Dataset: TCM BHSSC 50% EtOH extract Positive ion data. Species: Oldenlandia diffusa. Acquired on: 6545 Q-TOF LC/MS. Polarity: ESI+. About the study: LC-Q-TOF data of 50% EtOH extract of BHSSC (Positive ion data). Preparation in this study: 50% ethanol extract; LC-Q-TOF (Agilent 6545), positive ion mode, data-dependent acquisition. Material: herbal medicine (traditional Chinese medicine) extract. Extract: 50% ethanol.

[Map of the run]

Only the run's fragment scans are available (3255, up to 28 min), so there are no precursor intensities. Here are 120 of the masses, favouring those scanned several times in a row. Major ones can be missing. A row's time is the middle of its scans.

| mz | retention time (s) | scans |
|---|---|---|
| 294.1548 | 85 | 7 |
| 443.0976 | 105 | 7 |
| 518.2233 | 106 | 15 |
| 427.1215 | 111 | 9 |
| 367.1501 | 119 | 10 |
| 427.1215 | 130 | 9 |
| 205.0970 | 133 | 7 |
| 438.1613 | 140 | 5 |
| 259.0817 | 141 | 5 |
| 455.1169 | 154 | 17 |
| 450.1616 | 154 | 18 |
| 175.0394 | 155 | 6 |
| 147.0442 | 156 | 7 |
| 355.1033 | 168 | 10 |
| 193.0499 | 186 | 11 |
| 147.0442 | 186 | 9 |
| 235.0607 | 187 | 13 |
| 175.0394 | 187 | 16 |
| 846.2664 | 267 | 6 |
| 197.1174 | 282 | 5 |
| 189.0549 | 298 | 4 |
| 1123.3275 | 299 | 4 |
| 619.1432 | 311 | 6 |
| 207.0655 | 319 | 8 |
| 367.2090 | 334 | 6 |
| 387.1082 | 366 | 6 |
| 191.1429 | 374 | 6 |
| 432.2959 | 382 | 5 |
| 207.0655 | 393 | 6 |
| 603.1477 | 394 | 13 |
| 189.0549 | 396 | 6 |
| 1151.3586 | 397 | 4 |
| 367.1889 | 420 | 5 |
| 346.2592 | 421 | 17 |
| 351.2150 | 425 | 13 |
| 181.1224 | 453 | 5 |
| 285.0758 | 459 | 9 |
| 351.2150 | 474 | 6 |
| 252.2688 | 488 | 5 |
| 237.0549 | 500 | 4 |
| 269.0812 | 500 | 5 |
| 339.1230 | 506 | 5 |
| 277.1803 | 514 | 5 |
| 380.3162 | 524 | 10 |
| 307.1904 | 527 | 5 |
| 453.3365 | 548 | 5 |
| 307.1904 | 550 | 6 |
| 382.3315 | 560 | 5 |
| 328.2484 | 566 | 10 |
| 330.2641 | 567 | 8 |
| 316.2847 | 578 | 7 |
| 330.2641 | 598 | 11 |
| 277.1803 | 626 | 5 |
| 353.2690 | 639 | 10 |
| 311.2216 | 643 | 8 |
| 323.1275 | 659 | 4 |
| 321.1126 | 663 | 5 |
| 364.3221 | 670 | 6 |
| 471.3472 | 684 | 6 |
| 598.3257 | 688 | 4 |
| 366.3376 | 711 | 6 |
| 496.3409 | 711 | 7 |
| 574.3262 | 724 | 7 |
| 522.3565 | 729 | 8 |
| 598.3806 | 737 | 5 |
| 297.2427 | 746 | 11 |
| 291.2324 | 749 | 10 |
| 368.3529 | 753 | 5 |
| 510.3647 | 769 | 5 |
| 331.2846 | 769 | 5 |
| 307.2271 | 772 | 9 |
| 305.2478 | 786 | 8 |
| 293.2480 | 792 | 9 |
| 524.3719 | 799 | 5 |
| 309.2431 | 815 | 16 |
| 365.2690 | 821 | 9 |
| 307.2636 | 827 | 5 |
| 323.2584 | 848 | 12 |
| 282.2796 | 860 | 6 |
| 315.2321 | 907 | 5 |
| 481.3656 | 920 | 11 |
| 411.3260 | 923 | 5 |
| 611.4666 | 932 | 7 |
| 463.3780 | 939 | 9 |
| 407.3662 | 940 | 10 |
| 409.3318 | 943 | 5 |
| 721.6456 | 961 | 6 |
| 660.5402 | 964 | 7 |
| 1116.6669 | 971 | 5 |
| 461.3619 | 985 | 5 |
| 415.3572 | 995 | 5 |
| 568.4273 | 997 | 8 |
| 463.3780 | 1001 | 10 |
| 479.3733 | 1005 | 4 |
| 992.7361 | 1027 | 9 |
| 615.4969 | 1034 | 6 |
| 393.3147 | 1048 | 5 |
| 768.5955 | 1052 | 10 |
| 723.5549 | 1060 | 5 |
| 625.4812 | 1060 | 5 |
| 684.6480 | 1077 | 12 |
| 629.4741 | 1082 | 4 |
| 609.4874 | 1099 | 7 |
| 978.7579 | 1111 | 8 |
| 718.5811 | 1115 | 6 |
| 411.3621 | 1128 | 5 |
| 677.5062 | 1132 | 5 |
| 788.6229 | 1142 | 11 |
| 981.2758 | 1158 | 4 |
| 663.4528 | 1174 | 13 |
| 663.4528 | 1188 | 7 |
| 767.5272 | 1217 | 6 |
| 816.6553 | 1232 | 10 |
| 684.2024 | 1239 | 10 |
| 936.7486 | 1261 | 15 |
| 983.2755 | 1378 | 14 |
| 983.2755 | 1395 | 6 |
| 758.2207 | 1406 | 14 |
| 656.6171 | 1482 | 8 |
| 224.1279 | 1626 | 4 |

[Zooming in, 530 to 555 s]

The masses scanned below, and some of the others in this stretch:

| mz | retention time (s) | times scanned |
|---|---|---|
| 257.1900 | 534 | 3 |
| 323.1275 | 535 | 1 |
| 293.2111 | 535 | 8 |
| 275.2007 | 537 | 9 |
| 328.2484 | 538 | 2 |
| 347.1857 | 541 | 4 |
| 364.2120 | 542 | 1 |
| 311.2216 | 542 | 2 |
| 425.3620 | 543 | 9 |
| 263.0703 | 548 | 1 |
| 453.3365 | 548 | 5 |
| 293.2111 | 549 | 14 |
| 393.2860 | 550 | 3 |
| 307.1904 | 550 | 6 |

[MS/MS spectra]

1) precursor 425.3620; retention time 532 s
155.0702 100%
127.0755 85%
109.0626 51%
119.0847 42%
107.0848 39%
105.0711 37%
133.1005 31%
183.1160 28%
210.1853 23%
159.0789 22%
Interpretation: [M+H]+ of C26H48O4; best candidate, uncertain: DINCH, CC(C)CCCCCCOC(=O)C1CCCCC1C(=O)OCCCCCCC(C)C.

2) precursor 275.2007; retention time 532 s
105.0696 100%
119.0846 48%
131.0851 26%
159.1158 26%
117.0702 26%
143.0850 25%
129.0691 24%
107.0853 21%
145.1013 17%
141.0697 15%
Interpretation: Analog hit: Grandiflorenic acid | C=C1CC23CCC4C(C)(C(=O)O)CCCC4(C)C2=CCC1C3 | [M+H]+ | delta -26.0157 | -C2H2. 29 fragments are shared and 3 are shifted. Likely C18H26O2, observed as [M+H]+. Likely change: C2H2 fewer. The link is tentative.
Peak formulas, by exact mass: 105.0696 = C8H9+ (loss of C10H18O2); 107.0853 = C8H11+ (loss of C10H16O2); 117.0702 = C9H9+ (loss of C9H18O2); 119.0846 = C9H11+ (loss of C9H16O2); 129.0691 = C10H9+ (loss of C8H18O2); 131.0851 = C10H11+ (loss of C8H16O2); 141.0697 = C11H9+; 143.0850 = C11H11+ (loss of C7H16O2); 145.1013 = C11H13+ (loss of C7H14O2); 159.1158 = C12H15+ (loss of C6H12O2)

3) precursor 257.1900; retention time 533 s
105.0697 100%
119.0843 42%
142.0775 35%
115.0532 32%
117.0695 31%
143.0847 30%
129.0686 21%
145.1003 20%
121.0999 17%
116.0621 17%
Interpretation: The ion is C18H25O+.
Peak formulas, by exact mass: 105.0697 = C8H9+ (loss of C10H16O); 115.0532 = C9H7+ (loss of C9H18O); 116.0621 = C9H8+•; 117.0695 = C9H9+ (loss of C9H16O); 119.0843 = C9H11+ (loss of C9H14O); 129.0686 = C10H9+ (loss of C8H16O); 142.0775 = C11H10+•; 143.0847 = C11H11+ (loss of C7H14O); 145.1003 = C11H13+ (loss of C7H12O)

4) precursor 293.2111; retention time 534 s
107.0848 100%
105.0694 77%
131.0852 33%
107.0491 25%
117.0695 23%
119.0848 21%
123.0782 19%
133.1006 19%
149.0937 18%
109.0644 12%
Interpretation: C18H29O3+; most likely C18H28O3 as [M+H]+. No structure assigned.
Peak formulas, by exact mass: 105.0694 = C8H9+ (loss of C10H20O3); 107.0491 = C7H7O+ (loss of C11H22O2); 107.0848 = C8H11+ (loss of C10H18O3); 109.0644 = C7H9O+ (loss of C11H20O2); 117.0695 = C9H9+ (loss of C9H20O3); 119.0848 = C9H11+ (loss of C9H18O3); 131.0852 = C10H11+ (loss of C8H18O3)

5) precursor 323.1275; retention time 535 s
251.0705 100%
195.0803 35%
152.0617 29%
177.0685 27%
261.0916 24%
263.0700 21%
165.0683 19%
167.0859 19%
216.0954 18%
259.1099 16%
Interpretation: C20H19O4+; most likely C20H18O4 as [M+H]+. No structure assigned.
Peak formulas, by exact mass: 152.0617 = C12H8+•; 165.0683 = C13H9+ (loss of C7H10O4); 167.0859 = C13H11+ (loss of C7H8O4); 177.0685 = C14H9+ (loss of C6H10O4); 195.0803 = C14H11O+ (loss of C6H8O3); 251.0705 = C16H11O3+ (loss of C4H8O); 259.1099 = C19H15O+ (loss of CH2O2 + H2O); 261.0916 = C18H13O2+ (loss of C2H6O2); 263.0700 = C17H11O3+ (loss of C3H8O)
Possible structures for C20H18O4 [M+H]+ (probability): CCC(O)C1Cc2c(C)cc3c(c2O1)C(=O)c1ccccc1C3=O 0.07; Cc1cc2c(c3c1OC(C(C)(C)O)C3)C(=O)c1ccccc1C2=O 0.04; Pyranocoumarin, COC1(C)CC(c2ccccc2)c2c(c3ccccc3oc2=O)O1 0.03; something else 0.86

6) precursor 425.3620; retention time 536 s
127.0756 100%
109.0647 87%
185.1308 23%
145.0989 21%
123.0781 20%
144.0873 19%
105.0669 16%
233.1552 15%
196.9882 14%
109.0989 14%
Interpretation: Tentative composition C26H49O4+.
Peak formulas, by exact mass: 109.0647 = C7H9O+; 127.0756 = C7H11O2+; 185.1308 = C14H17+
Possible structures for C26H48O4 [M+H]+ (probability): DINCH, CC(C)CCCCCCOC(=O)C1CCCCC1C(=O)OCCCCCCC(C)C 0.25; something else 0.75

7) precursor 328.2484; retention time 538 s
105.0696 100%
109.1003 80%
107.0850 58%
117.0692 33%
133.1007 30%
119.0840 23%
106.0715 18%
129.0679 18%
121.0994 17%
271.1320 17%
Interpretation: C18H34NO4+; most likely C18H30O4 as [M+NH4]+. No structure assigned.
Peak formulas, by exact mass: 105.0696 = C8H9+; 107.0850 = C8H11+; 109.1003 = C8H13+; 117.0692 = C9H9+

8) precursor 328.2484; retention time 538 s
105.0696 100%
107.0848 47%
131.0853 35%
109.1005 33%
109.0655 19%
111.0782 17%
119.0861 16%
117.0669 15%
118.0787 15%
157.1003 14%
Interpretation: C18H34NO4+; most likely C18H30O4 as [M+NH4]+. No structure assigned.
Peak formulas, by exact mass: 105.0696 = C8H9+; 107.0848 = C8H11+; 109.1005 = C8H13+; 131.0853 = C10H11+; 157.1003 = C12H13+

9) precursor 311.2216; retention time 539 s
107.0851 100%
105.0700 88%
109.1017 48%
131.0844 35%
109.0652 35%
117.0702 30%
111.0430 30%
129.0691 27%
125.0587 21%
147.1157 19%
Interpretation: Elutes with scan 7, and the two masses fit one molecule, C18H30O4, as [M+NH4]+ there and [M+H]+ here. That would make the ion C18H31O4+.
Peak formulas, by exact mass: 105.0700 = C8H9+; 107.0851 = C8H11+; 109.0652 = C7H9O+; 109.1017 = C8H13+; 111.0430 = C6H7O2+; 117.0702 = C9H9+; 125.0587 = C7H9O2+ (loss of C11H22O2); 129.0691 = C10H9+; 131.0844 = C10H11+; 147.1157 = C11H15+ (loss of C7H16O4)

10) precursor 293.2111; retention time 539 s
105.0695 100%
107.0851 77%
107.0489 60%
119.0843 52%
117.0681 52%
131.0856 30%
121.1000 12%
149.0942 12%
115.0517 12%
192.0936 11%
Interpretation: C18H29O3+; most likely C18H28O3 as [M+H]+. No structure assigned.
Peak formulas, by exact mass: 105.0695 = C8H9+ (loss of C10H20O3); 107.0489 = C7H7O+ (loss of C11H22O2); 107.0851 = C8H11+ (loss of C10H18O3); 119.0843 = C9H11+ (loss of C9H18O3); 131.0856 = C10H11+ (loss of C8H18O3)

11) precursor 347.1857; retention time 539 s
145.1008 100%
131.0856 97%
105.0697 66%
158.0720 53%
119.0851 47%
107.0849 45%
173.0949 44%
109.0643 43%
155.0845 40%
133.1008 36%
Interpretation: Likely Brevilin a, CC=C(C)C(=O)OC1C2C(CC(C)C3C=CC(=O)C31C)OC(=O)C2C (C20H26O5, [M+H]+).
Peak formulas, by exact mass: 105.0697 = C8H9+; 107.0849 = C8H11+; 109.0643 = C7H9O+; 119.0851 = C9H11+; 131.0856 = C10H11+; 145.1008 = C11H13+; 155.0845 = C12H11+ (loss of C8H16O5); 158.0720 = C11H10O+•; 173.0949 = C12H13O+ (loss of C8H14O4)
Possible structures for C20H26O5 [M+H]+ (probability): Brevilin a, CC=C(C)C(=O)OC1C2C(CC(C)C3C=CC(=O)C31C)OC(=O)C2C 0.75; Senecioylplenolin, CC(C)=CC(=O)OC1C2C(CC(C)C3C=CC(=O)C31C)OC(=O)C2C 0.06; something else 0.19

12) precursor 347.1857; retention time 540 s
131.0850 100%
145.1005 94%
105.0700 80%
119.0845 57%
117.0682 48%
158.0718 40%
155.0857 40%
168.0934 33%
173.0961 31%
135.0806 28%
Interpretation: C20H27O5+; most likely C20H26O5 as [M+H]+. No structure assigned.
Peak formulas, by exact mass: 105.0700 = C8H9+; 119.0845 = C9H11+; 131.0850 = C10H11+; 135.0806 = C9H11O+; 145.1005 = C11H13+; 155.0857 = C12H11+ (loss of C8H16O5); 158.0718 = C11H10O+•; 168.0934 = C13H12+•; 173.0961 = C12H13O+ (loss of C8H14O4)
Possible structures for C20H26O5 [M+H]+ (probability): Brevilin a, CC=C(C)C(=O)OC1C2C(CC(C)C3C=CC(=O)C31C)OC(=O)C2C 0.50; C=C(C)C(=O)COC1C2C(CC(C)C3C=CC(=O)C31C)OC(=O)C2C 0.03; Senecioylplenolin, CC(C)=CC(=O)OC1C2C(CC(C)C3C=CC(=O)C31C)OC(=O)C2C 0.03; something else 0.44

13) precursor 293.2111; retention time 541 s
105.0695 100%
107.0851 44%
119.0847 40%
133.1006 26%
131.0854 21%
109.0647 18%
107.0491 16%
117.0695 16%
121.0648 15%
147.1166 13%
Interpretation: C18H29O3+; most likely C18H28O3 as [M+H]+. No structure assigned.
Peak formulas, by exact mass: 105.0695 = C8H9+ (loss of C10H20O3); 107.0491 = C7H7O+ (loss of C11H22O2); 107.0851 = C8H11+ (loss of C10H18O3); 109.0647 = C7H9O+ (loss of C11H20O2); 117.0695 = C9H9+ (loss of C9H20O3); 119.0847 = C9H11+ (loss of C9H18O3); 121.0648 = C8H9O+ (loss of C10H20O2); 131.0854 = C10H11+ (loss of C8H18O3); 147.1166 = C11H15+ (loss of C7H14O3)

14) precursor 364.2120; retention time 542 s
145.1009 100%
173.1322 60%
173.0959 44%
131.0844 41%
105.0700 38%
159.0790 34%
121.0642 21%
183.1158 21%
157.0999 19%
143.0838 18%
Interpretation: Comes out with scan 11, and the two masses fit one molecule, C20H26O5, as [M+H]+ there and [M+NH4]+ here. The ion is then C20H30NO5+.
Peak formulas, by exact mass: 105.0700 = C8H9+; 121.0642 = C8H9O+; 131.0844 = C10H11+; 145.1009 = C11H13+; 157.0999 = C12H13+; 159.0790 = C11H11O+; 173.0959 = C12H13O+ (loss of C8H17NO4); 173.1322 = C13H17+ (loss of C7H13NO5); 183.1158 = C14H15+ (loss of C6H15NO5)
Possible structures for C20H26O5 [M+NH4]+ (probability): Brevilin a, CC=C(C)C(=O)OC1C2C(CC(C)C3C=CC(=O)C31C)OC(=O)C2C 0.45; C=C1CCC=C(C)C2(O)C(OC(=O)C(C)=CC)C3C(C)C(=O)OC3C12 0.06; C=C(C)C(=O)COC1C2C(CC(C)C3C=CC(=O)C31C)OC(=O)C2C 0.04; CC(C)=CC(=O)OC1CC(C)=C2CC3OC3(C)C2C2OC(=O)C(C)C12 (in silico) 0.04; something else 0.41

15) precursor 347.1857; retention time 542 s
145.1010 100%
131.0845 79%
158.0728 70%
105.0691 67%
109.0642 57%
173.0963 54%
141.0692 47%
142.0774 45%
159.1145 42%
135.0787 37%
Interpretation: C20H27O5+; most likely C20H26O5 as [M+H]+. No structure assigned.
Peak formulas, by exact mass: 105.0691 = C8H9+; 109.0642 = C7H9O+; 131.0845 = C10H11+; 141.0692 = C11H9+; 142.0774 = C11H10+•; 145.1010 = C11H13+; 158.0728 = C11H10O+•; 173.0963 = C12H13O+ (loss of C8H14O4)
Possible structures for C20H26O5 [M+H]+ (probability): CC=C(C)C(=O)OC1C2C(CC(C)C3=CCC(=O)C31C)OC(=O)C2C 0.32; something else 0.68

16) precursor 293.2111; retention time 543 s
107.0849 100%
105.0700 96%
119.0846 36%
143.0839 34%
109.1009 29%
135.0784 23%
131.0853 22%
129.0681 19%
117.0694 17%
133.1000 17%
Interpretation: C18H29O3+; most likely C18H28O3 as [M+H]+. No structure assigned.
Peak formulas, by exact mass: 105.0700 = C8H9+ (loss of C10H20O3); 107.0849 = C8H11+ (loss of C10H18O3); 109.1009 = C8H13+ (loss of C10H16O3); 117.0694 = C9H9+ (loss of C9H20O3); 119.0846 = C9H11+ (loss of C9H18O3); 131.0853 = C10H11+ (loss of C8H18O3)

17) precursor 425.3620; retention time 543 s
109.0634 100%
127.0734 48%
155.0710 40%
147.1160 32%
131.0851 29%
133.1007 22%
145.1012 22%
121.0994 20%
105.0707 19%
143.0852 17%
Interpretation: [M+H]+ of C26H48O4; best candidate, uncertain: DINCH, CC(C)CCCCCCOC(=O)C1CCCCC1C(=O)OCCCCCCC(C)C.
Peak formulas, by exact mass: 109.0634 = C7H9O+; 131.0851 = C10H11+; 143.0852 = C11H11+; 145.1012 = C11H13+; 147.1160 = C11H15+
Possible structures for C26H48O4 [M+H]+ (probability): DINCH, CC(C)CCCCCCOC(=O)C1CCCCC1C(=O)OCCCCCCC(C)C 0.57; something else 0.43

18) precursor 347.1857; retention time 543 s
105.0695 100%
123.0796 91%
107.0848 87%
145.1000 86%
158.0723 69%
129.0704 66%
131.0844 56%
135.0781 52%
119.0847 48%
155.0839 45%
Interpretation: C20H27O5+; most likely C20H26O5 as [M+H]+. No structure assigned.
Peak formulas, by exact mass: 105.0695 = C8H9+; 107.0848 = C8H11+; 119.0847 = C9H11+; 123.0796 = C8H11O+; 129.0704 = C10H9+; 131.0844 = C10H11+; 145.1000 = C11H13+; 158.0723 = C11H10O+•

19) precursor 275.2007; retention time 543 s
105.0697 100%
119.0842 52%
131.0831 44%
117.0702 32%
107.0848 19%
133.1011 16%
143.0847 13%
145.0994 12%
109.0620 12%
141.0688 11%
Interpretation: The ion is C18H27O2+.
Peak formulas, by exact mass: 105.0697 = C8H9+ (loss of C10H18O2); 107.0848 = C8H11+ (loss of C10H16O2); 117.0702 = C9H9+ (loss of C9H18O2); 119.0842 = C9H11+ (loss of C9H16O2); 141.0688 = C11H9+; 143.0847 = C11H11+ (loss of C7H16O2)

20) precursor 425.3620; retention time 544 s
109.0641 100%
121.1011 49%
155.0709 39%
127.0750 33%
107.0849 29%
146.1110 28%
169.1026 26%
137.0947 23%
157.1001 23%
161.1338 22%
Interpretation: The ion is C26H49O4+.
Peak formulas, by exact mass: 107.0849 = C8H11+; 109.0641 = C7H9O+; 127.0750 = C7H11O2+; 137.0947 = C9H13O+; 157.1001 = C12H13+
Possible structures for C26H48O4 [M+H]+ (probability): DINCH, CC(C)CCCCCCOC(=O)C1CCCCC1C(=O)OCCCCCCC(C)C 0.25; CCCCCC(O)(CC=C1CCC(O)C1CCCCCCC(=O)OCC)CCCC 0.04; something else 0.71

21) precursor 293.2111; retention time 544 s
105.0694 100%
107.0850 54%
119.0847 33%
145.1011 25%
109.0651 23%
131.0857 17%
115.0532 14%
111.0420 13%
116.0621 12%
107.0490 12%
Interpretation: C18H29O3+; most likely C18H28O3 as [M+H]+. No structure assigned.
Peak formulas, by exact mass: 105.0694 = C8H9+ (loss of C10H20O3); 107.0490 = C7H7O+ (loss of C11H22O2); 107.0850 = C8H11+ (loss of C10H18O3); 109.0651 = C7H9O+ (loss of C11H20O2); 115.0532 = C9H7+; 116.0621 = C9H8+•; 119.0847 = C9H11+ (loss of C9H18O3); 131.0857 = C10H11+ (loss of C8H18O3); 145.1011 = C11H13+ (loss of C7H16O3)

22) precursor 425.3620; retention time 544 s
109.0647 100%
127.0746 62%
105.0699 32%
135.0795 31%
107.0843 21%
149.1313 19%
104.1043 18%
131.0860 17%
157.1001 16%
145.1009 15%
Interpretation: Tentative composition C26H49O4+.
Peak formulas, by exact mass: 105.0699 = C8H9+; 107.0843 = C8H11+; 109.0647 = C7H9O+; 127.0746 = C7H11O2+; 131.0860 = C10H11+; 135.0795 = C9H11O+; 145.1009 = C11H13+; 149.1313 = C11H17+; 157.1001 = C12H13+
Possible structures for C26H48O4 [M+H]+ (probability): DINCH, CC(C)CCCCCCOC(=O)C1CCCCC1C(=O)OCCCCCCC(C)C 0.12; dinonyl cyclohexane-1,2-dicarboxylate, CCCCCCCCCOC(=O)C1CCCCC1C(=O)OCCCCCCCCC 0.06; something else 0.82

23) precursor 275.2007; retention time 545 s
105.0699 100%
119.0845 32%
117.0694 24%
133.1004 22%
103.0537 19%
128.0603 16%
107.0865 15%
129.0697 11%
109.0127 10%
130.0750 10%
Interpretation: The ion is C18H27O2+.
Peak formulas, by exact mass: 103.0537 = C8H7+ (loss of C10H20O2); 105.0699 = C8H9+ (loss of C10H18O2); 117.0694 = C9H9+ (loss of C9H18O2); 119.0845 = C9H11+ (loss of C9H16O2); 129.0697 = C10H9+ (loss of C8H18O2)

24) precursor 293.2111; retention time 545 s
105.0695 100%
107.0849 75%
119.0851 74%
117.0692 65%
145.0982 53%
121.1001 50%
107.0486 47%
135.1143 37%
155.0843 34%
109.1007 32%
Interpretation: C18H29O3+; most likely C18H28O3 as [M+H]+. No structure assigned.
Peak formulas, by exact mass: 105.0695 = C8H9+ (loss of C10H20O3); 107.0486 = C7H7O+ (loss of C11H22O2); 107.0849 = C8H11+ (loss of C10H18O3); 109.1007 = C8H13+ (loss of C10H16O3); 117.0692 = C9H9+ (loss of C9H20O3); 119.0851 = C9H11+ (loss of C9H18O3); 155.0843 = C12H11+

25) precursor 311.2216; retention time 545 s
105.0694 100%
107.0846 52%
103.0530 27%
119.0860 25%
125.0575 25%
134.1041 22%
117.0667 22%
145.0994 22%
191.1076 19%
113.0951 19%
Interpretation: Comes out with scan 7, and the two masses fit one molecule, C18H30O4, as [M+NH4]+ there and [M+H]+ here. The ion is then C18H31O4+.

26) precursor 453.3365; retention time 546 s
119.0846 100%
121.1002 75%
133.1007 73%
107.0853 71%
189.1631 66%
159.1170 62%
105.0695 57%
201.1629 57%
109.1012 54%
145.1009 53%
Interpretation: The ion is C30H45O3+.
Peak formulas, by exact mass: 105.0695 = C8H9+; 107.0853 = C8H11+; 109.1012 = C8H13+; 119.0846 = C9H11+; 145.1009 = C11H13+; 159.1170 = C12H15+; 189.1631 = C14H21+; 201.1629 = C15H21+

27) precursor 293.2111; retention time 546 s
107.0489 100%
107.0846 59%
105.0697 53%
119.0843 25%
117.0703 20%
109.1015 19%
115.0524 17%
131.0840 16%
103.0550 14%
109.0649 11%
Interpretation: C18H29O3+; most likely C18H28O3 as [M+H]+. No structure assigned.
Peak formulas, by exact mass: 105.0697 = C8H9+ (loss of C10H20O3); 107.0489 = C7H7O+ (loss of C11H22O2); 107.0846 = C8H11+ (loss of C10H18O3); 109.0649 = C7H9O+ (loss of C11H20O2); 109.1015 = C8H13+ (loss of C10H16O3); 117.0703 = C9H9+ (loss of C9H20O3); 119.0843 = C9H11+ (loss of C9H18O3)

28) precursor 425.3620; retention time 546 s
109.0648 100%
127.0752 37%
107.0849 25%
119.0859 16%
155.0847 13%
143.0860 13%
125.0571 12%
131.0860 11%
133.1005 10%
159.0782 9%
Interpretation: Tentative composition C26H49O4+.
Peak formulas, by exact mass: 107.0849 = C8H11+; 109.0648 = C7H9O+; 119.0859 = C9H11+; 127.0752 = C7H11O2+; 131.0860 = C10H11+; 143.0860 = C11H11+; 155.0847 = C12H11+

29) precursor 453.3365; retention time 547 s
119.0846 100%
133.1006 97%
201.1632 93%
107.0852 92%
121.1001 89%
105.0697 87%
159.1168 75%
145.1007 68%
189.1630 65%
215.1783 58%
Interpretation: The ion is C30H45O3+.
Peak formulas, by exact mass: 105.0697 = C8H9+; 107.0852 = C8H11+; 119.0846 = C9H11+; 145.1007 = C11H13+; 159.1168 = C12H15+; 189.1630 = C14H21+; 201.1632 = C15H21+; 215.1783 = C16H23+

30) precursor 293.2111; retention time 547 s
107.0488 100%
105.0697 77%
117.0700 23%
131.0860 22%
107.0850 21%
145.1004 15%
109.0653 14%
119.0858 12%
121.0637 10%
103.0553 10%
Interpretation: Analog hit: 19 norandrosterone | CC12CCC3C4CCC(O)CC4CCC3C1CCC2=O | [M+H]+ | delta +15.9949 | +O. 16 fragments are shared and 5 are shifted. That gives C18H28O3 ([M+H]+). Treat the relationship as a lead only.
Peak formulas, by exact mass: 105.0697 = C8H9+ (loss of C10H20O3); 107.0488 = C7H7O+ (loss of C11H22O2); 107.0850 = C8H11+ (loss of C10H18O3); 109.0653 = C7H9O+ (loss of C11H20O2); 117.0700 = C9H9+ (loss of C9H20O3); 119.0858 = C9H11+ (loss of C9H18O3); 121.0637 = C8H9O+ (loss of C10H20O2); 131.0860 = C10H11+ (loss of C8H18O3); 145.1004 = C11H13+ (loss of C7H16O3)

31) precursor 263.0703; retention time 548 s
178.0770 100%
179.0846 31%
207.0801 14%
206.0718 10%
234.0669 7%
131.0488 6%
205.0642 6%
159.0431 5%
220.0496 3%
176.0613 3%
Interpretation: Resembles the [M+H]+ spectrum of Tanshinone I (Cc1coc2c1C(=O)C(=O)c1c-2ccc2c(C)cccc12, m/z 277.0859); the precursor differs by -CH2. (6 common, 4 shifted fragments) So [M+H]+ of C17H10O3. Treat the relationship as a lead only.
Peak formulas, by exact mass: 178.0770 = C14H10+•; 179.0846 = C14H11+ (loss of C3O3); 205.0642 = C15H9O+ (loss of C2H2O2); 206.0718 = C15H10O+•; 207.0801 = C15H11O+ (loss of C2O2)

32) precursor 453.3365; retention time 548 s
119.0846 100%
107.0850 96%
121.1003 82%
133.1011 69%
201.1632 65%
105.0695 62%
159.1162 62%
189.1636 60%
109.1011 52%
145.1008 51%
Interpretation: The ion is C30H45O3+.
Peak formulas, by exact mass: 105.0695 = C8H9+; 107.0850 = C8H11+; 109.1011 = C8H13+; 119.0846 = C9H11+; 145.1008 = C11H13+; 159.1162 = C12H15+; 189.1636 = C14H21+; 201.1632 = C15H21+

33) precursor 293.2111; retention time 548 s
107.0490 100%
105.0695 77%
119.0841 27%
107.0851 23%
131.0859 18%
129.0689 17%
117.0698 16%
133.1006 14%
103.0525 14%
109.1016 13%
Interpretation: C18H29O3+; most likely C18H28O3 as [M+H]+. No structure assigned.
Peak formulas, by exact mass: 105.0695 = C8H9+ (loss of C10H20O3); 107.0490 = C7H7O+ (loss of C11H22O2); 107.0851 = C8H11+ (loss of C10H18O3); 109.1016 = C8H13+ (loss of C10H16O3); 117.0698 = C9H9+ (loss of C9H20O3); 129.0689 = C10H9+; 131.0859 = C10H11+ (loss of C8H18O3)

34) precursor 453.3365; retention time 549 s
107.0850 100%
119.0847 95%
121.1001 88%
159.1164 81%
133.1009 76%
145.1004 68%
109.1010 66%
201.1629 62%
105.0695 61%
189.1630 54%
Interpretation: The ion is C30H45O3+.
Peak formulas, by exact mass: 105.0695 = C8H9+; 107.0850 = C8H11+; 109.1010 = C8H13+; 119.0847 = C9H11+; 145.1004 = C11H13+; 159.1164 = C12H15+; 189.1630 = C14H21+; 201.1629 = C15H21+

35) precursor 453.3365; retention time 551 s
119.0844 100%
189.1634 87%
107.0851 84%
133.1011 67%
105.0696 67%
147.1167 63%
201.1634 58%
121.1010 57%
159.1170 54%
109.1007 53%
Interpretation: The ion is C30H45O3+.
Peak formulas, by exact mass: 105.0696 = C8H9+; 107.0851 = C8H11+; 109.1007 = C8H13+; 119.0844 = C9H11+; 147.1167 = C11H15+; 159.1170 = C12H15+; 189.1634 = C14H21+; 201.1634 = C15H21+

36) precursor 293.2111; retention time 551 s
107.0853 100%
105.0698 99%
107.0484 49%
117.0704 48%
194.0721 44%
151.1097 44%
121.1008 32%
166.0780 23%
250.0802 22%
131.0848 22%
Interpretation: The ion is C18H29O3+.
Peak formulas, by exact mass: 105.0698 = C8H9+ (loss of C10H20O3); 107.0484 = C7H7O+ (loss of C11H22O2); 107.0853 = C8H11+ (loss of C10H18O3); 117.0704 = C9H9+ (loss of C9H20O3); 131.0848 = C10H11+ (loss of C8H18O3)
Possible structures for C18H28O3 [M+H]+ (probability): Mueggelone, CCC=CCC1OC1C=CC1CCCCCCCC(=O)O1 0.15; 12,13(S)-EOTrE, CCC=CCC1OC1=CC=CCCCCCCCC(=O)O 0.04; something else 0.81

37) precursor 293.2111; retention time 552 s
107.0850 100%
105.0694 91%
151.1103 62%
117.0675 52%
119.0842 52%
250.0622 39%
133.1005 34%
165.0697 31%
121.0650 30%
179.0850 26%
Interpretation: The ion is C18H29O3+.
Peak formulas, by exact mass: 105.0694 = C8H9+ (loss of C10H20O3); 107.0850 = C8H11+ (loss of C10H18O3); 119.0842 = C9H11+ (loss of C9H18O3); 121.0650 = C8H9O+ (loss of C10H20O2); 151.1103 = C10H15O+ (loss of C8H14O2)

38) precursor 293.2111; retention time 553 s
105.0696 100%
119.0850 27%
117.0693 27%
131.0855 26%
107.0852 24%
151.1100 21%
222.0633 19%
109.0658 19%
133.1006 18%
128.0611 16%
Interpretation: The ion is C18H29O3+.
Peak formulas, by exact mass: 105.0696 = C8H9+ (loss of C10H20O3); 107.0852 = C8H11+ (loss of C10H18O3); 117.0693 = C9H9+ (loss of C9H20O3); 119.0850 = C9H11+ (loss of C9H18O3); 128.0611 = C10H8+•; 131.0855 = C10H11+ (loss of C8H18O3)
Possible structures for C18H28O3 [M+H]+ (probability): Mueggelone, CCC=CCC1OC1C=CC1CCCCCCCC(=O)O1 0.20; something else 0.80

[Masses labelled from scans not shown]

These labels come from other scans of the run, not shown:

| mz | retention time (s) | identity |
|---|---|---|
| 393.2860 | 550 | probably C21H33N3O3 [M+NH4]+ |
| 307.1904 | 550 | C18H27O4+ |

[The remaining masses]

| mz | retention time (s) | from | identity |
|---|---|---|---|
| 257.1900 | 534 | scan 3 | C18H25O+ |
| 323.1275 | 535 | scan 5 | probably C20H18O4 [M+H]+ |
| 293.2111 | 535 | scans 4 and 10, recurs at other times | probably C18H28O3 [M+H]+ (perhaps background, or a peak's tail) |
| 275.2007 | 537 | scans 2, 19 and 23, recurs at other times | probably C18H26O2 [M+H]+ (perhaps background, or a peak's tail) |
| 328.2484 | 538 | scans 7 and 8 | probably C18H30O4 [M+NH4]+ |
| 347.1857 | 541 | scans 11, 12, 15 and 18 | likely Brevilin a, C20H26O5 [M+H]+ |
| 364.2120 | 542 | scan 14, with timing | probably [M+NH4]+ of the molecule that gives 347.1857 (likely Brevilin a) |
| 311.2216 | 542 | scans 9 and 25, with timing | probably [M+H]+ of the molecule that gives 328.2484 (C18H30O4) |
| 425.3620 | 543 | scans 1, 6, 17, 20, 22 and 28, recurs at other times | tentatively DINCH, C26H48O4 [M+H]+, usually a lab contaminant (perhaps background, or a peak's tail) |
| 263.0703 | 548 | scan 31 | probably C17H10O3 [M+H]+ |
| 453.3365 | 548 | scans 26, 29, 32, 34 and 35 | C30H45O3+ |
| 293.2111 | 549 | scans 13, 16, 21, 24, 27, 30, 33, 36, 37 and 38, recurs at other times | probably C18H28O3 [M+H]+ (perhaps background, or a peak's tail) |

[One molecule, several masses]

- At 538 s, 2 masses probably come from one molecule, C18H30O4: 328.2484 [M+NH4]+ and 311.2216 [M+H]+.
- At 541 s, 2 masses probably come from one molecule, likely Brevilin a (C20H26O5): 347.1857 [M+H]+ and 364.2120 [M+NH4]+.